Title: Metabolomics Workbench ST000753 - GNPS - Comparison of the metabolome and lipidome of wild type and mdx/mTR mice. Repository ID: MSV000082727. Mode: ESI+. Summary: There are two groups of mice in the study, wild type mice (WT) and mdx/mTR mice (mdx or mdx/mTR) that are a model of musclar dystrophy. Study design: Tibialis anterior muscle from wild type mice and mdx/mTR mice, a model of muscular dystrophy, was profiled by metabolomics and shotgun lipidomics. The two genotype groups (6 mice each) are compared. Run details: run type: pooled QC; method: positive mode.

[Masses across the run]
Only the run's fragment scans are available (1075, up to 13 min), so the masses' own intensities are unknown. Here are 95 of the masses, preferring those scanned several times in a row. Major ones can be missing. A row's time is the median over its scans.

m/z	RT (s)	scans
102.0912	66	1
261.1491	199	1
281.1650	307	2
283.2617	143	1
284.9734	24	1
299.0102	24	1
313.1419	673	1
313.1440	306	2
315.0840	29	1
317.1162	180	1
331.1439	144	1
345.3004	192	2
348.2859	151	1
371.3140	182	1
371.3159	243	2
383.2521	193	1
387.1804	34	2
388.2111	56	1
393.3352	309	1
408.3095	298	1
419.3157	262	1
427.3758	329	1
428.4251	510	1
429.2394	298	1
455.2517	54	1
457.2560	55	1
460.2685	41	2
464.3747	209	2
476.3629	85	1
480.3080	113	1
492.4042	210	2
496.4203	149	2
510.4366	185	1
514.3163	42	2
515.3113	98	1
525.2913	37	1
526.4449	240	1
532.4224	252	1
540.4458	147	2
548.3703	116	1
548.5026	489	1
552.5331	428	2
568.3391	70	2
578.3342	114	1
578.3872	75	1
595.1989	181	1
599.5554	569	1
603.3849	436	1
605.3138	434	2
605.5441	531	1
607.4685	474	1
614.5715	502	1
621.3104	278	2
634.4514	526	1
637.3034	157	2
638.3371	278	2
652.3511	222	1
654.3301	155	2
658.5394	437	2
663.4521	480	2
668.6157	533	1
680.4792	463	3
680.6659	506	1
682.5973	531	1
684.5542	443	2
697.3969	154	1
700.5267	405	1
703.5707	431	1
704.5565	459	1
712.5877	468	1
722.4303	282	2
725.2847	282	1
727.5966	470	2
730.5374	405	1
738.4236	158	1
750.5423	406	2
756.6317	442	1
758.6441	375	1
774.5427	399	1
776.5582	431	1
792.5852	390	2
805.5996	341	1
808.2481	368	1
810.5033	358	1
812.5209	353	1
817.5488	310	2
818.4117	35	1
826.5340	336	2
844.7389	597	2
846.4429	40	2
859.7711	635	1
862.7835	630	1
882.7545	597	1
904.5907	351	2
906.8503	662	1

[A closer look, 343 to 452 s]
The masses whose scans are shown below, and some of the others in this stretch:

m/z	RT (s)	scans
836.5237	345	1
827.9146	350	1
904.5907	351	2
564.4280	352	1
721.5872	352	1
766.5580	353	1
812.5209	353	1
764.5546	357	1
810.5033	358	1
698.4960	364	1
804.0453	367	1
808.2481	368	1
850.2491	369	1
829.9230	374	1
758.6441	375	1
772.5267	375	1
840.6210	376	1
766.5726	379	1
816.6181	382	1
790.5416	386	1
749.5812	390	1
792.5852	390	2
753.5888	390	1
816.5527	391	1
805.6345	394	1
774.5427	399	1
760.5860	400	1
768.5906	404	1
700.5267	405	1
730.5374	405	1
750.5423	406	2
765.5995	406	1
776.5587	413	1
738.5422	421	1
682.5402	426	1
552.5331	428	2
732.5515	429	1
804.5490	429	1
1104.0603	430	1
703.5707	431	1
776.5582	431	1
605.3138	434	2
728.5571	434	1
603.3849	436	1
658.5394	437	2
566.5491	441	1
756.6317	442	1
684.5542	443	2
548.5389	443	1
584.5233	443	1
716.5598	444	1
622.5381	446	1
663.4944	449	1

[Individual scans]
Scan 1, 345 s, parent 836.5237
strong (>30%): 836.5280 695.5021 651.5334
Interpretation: phosphatidylethanolamine; PE 44:12; C49H74NO8P; [M+H]+.
Peak formulas, by exact mass:
651.5334: C43H71O4+
695.5021: C47H67O4+
836.5280: precursor

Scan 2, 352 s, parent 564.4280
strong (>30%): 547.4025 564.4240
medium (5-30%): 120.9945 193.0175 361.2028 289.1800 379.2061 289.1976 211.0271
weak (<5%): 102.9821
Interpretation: [M+NH4]+ of C30H58O6S; a weak lead is Propanoic acid, 3,3'-sulfonylbis-, didodecyl ester, CCCCCCCCCCCCOC(=O)CCS(=O)(=O)CCC(=O)OCCCCCCCCCCCC or something close to it.
Peak formulas, by exact mass:
120.9945: C3H5O3S+
211.0271: C6H11O6S+
289.1800: C18H25O3+
289.1976: C19H29S+
547.4025: C30H59O6S+ (loss of NH3)
564.4240: precursor

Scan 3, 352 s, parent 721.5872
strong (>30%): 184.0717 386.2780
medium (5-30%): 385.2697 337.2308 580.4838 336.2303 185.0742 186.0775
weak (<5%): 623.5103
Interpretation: Tentatively the lipid PC O-31:1 (C39H78NO7P, [M+NH4]+).
Peak formulas, by exact mass:
184.0717: C5H15NO4P+
623.5103: C33H72N2O6P+ (loss of C6H10O)

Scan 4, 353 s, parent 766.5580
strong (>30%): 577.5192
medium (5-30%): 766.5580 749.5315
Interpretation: Ion C40H81NO10P+, likely [M+NH4]+ of C40H77O10P; structure open. Class: Glycerophospholipids.
Peak formulas, by exact mass:
577.5192: C37H69O4+
749.5315: C40H78O10P+ (loss of NH3)
766.5580: precursor

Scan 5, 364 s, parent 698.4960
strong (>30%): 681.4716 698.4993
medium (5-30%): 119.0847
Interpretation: Tentative composition C42H68NO7+.
Structure candidates for C42H64O7 [M+NH4]+, most likely first:
CCCCCCCCCCCCCCCCCC(=O)OCC(O)C1OC(c2ccc(C)c(C)c2)OC2COC(c3ccc(C)c(C)c3)OC21 (14%)
other (86%)
Peak formulas, by exact mass:
119.0847: C9H11+
681.4716: C42H65O7+ (loss of NH3)
698.4993: precursor

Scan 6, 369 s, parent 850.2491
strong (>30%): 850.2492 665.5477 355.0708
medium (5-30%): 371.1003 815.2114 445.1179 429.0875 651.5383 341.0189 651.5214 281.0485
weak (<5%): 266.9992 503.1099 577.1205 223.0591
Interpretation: Likely siloxane background ion. This scan alone may not settle the call.

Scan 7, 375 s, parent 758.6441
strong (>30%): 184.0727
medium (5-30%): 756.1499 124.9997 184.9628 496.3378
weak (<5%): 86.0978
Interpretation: Tentative composition C44H89NO6P+. Another ion of the same compound would help confirm this.
Peak formulas, by exact mass:
124.9997: C2H6O4P+
184.0727: C5H15NO4P+

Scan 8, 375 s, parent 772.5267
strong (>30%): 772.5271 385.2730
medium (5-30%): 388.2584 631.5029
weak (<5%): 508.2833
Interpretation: Probably PE O-40:9, C45H74NO7P, as [M+H]+.
Peak formulas, by exact mass:
385.2730: C25H37O3+
388.2584: C20H39NO4P+
508.2833: C27H43NO6P+
772.5271: precursor

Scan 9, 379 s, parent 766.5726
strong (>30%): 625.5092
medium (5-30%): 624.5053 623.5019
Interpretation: Tentative composition C44H81NO7P+. Class: Glycerophospholipids.

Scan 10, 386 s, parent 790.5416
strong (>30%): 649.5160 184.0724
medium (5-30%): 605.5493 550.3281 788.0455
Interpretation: Tentative composition C45H77NO8P+.

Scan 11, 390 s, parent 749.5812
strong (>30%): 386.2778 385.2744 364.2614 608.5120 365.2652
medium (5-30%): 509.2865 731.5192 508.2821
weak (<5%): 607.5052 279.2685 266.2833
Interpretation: Ranked ion formulas (unconfirmed): C40H82N2O8P+ 0.16. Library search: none.

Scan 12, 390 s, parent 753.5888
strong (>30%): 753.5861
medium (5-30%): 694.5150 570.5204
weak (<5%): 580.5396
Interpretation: Probably SM 36:1;O2, C41H83N2O6P, as [M+Na]+.
Peak formulas, by exact mass:
694.5150: C38H74NNaO6P+ (loss of C3H9N)
753.5861: precursor

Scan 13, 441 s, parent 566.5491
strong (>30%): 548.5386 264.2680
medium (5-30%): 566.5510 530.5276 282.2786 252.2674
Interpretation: Fragments are those of a ceramide. Mass fits Cer 18:1;O2/18:0, C36H71NO3, as [M+H]+.
Peak formulas, by exact mass:
252.2674: C17H34N+
264.2680: C18H34N+
282.2786: C18H36NO+
530.5276: C36H68NO+ (loss of 2 H2O)
548.5386: C36H70NO2+ (loss of H2O)
566.5510: precursor

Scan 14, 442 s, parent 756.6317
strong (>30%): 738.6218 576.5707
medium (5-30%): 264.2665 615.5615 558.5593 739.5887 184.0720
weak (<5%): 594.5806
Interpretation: Ion C44H86NO8+, likely [M+H]+ of C44H85NO8; structure open. Class: Sphingolipids.
Peak formulas, by exact mass:
264.2665: C18H34N+
558.5593: C38H72NO+
576.5707: C38H74NO2+
594.5806: C38H76NO3+
738.6218: C44H84NO7+ (loss of H2O)

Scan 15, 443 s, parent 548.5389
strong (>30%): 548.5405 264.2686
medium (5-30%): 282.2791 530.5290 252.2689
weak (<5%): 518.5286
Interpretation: Comes out with scan 13, and the two masses fit one molecule, C36H71NO3, as [M+H]+ there and [M+H-H2O]+ here. So this ion is probably C36H70NO2+.
Peak formulas, by exact mass:
252.2689: C17H34N+
264.2686: C18H34N+
282.2791: C18H36NO+
518.5286: C35H68NO+ (loss of CH2O)
530.5290: C36H68NO+ (loss of H2O)
548.5405: precursor

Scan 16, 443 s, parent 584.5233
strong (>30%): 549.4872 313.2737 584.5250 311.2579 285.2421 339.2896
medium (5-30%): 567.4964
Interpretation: diacylglycerol; DG 32:1; C35H66O5; [M+NH4]+. Only the total of carbons and double bonds is known.
Peak formulas, by exact mass:
285.2421: C17H33O3+
311.2579: C19H35O3+
313.2737: C19H37O3+
339.2896: C21H39O3+
549.4872: C35H65O4+ (loss of H2O + NH3)
567.4964: C35H67O5+ (loss of NH3)
584.5250: precursor

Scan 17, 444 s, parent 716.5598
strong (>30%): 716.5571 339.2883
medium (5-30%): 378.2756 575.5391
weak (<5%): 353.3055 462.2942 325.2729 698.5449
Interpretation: Ion C40H79NO7P+, likely [M+H]+ of C40H78NO7P; structure open. Class: Glycerophospholipids.
Peak formulas, by exact mass:
325.2729: C20H37O3+
339.2883: C21H39O3+
353.3055: C22H41O3+
378.2756: C19H41NO4P+
462.2942: C23H45NO6P+
575.5391: C38H71O3+
698.5449: C40H77NO6P+ (loss of H2O)
716.5571: precursor

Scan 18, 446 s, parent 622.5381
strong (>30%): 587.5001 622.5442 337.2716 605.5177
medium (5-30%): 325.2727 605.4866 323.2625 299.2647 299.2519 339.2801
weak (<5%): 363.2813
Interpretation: Fragments are those of a diacylglycerol. Mass fits DG 17:1_18:2, C38H68O5, as [M+NH4]+.
Peak formulas, by exact mass:
325.2727: C20H37O3+
337.2716: C21H37O3+
587.5001: C38H67O4+ (loss of H2O + NH3)
622.5442: precursor

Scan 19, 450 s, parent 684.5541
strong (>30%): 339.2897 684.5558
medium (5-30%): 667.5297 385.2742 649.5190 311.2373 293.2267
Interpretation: Fragments are those of a diacylglycerol. Mass fits DG 18:1_22:6, C43H70O5, as [M+NH4]+. Chain lengths come from the fragments; sn-positions and double-bond positions are open.
Peak formulas, by exact mass:
293.2267: C22H29+
311.2373: C22H31O+
339.2897: C21H39O3+
385.2742: C25H37O3+
649.5190: C43H69O4+ (loss of H2O + NH3)
667.5297: C43H71O5+ (loss of NH3)
684.5558: precursor

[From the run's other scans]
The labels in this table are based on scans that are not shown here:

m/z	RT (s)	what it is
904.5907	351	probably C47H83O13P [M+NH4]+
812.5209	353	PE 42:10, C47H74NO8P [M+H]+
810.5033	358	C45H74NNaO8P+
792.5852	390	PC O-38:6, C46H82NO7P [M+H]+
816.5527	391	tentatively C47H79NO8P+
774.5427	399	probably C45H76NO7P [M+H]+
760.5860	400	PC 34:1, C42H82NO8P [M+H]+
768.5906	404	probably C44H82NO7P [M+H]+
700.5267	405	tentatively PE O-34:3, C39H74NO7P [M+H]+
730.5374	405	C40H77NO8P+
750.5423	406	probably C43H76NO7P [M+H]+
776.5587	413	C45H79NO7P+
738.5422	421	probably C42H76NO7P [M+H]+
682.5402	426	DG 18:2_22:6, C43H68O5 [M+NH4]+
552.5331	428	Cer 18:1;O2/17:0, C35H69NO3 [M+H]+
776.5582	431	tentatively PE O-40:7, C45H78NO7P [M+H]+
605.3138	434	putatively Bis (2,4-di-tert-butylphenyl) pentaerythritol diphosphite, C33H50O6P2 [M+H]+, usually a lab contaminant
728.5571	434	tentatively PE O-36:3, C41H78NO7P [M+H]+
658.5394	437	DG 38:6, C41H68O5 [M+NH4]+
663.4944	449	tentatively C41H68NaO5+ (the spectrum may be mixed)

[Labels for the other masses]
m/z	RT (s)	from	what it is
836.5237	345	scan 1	PE 44:12, C49H74NO8P [M+H]+
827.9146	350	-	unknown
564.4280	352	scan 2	tentatively Propanoic acid, 3,3'-sulfonylbis-, didodecyl ester or an isomer, C30H58O6S [M+NH4]+, usually a lab contaminant
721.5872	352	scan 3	tentatively PC O-31:1, C39H78NO7P [M+NH4]+
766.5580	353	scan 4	probably C40H77O10P [M+NH4]+
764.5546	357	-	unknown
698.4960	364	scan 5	tentatively C42H68NO7+
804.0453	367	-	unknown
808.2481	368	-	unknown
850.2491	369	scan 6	probably a siloxane background ion
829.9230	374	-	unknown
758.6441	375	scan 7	tentatively C44H89NO6P+
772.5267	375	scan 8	likely PE O-40:9, C45H74NO7P [M+H]+
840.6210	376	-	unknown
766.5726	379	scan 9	tentatively C44H81NO7P+
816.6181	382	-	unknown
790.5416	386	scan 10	tentatively C45H77NO8P+
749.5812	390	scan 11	unknown
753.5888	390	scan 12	likely SM 36:1;O2, C41H83N2O6P [M+Na]+
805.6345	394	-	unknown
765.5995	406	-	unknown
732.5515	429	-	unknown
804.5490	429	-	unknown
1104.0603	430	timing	probably [2M+H]+ of the molecule that gives 552.5331 (Cer 18:1;O2/17:0)
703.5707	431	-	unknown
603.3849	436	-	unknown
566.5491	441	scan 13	Cer 18:1;O2/18:0, C36H71NO3 [M+H]+
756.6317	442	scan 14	probably C44H85NO8 [M+H]+
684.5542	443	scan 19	DG 18:1_22:6, C43H70O5 [M+NH4]+
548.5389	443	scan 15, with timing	probably [M+H-H2O]+ of the molecule that gives 566.5491 (Cer 18:1;O2/18:0)
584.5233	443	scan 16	DG 32:1, C35H66O5 [M+NH4]+
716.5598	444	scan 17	probably C40H78NO7P [M+H]+
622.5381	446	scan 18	DG 17:1_18:2, C38H68O5 [M+NH4]+

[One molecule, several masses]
- At 428 s, 2 masses probably come from one molecule, Cer 18:1;O2/17:0 (C35H69NO3): 552.5331 [M+H]+ and 1104.0603 [2M+H]+.
- At 441 s, 2 masses probably come from one molecule, Cer 18:1;O2/18:0 (C36H71NO3): 566.5491 [M+H]+ and 548.5389 [M+H-H2O]+.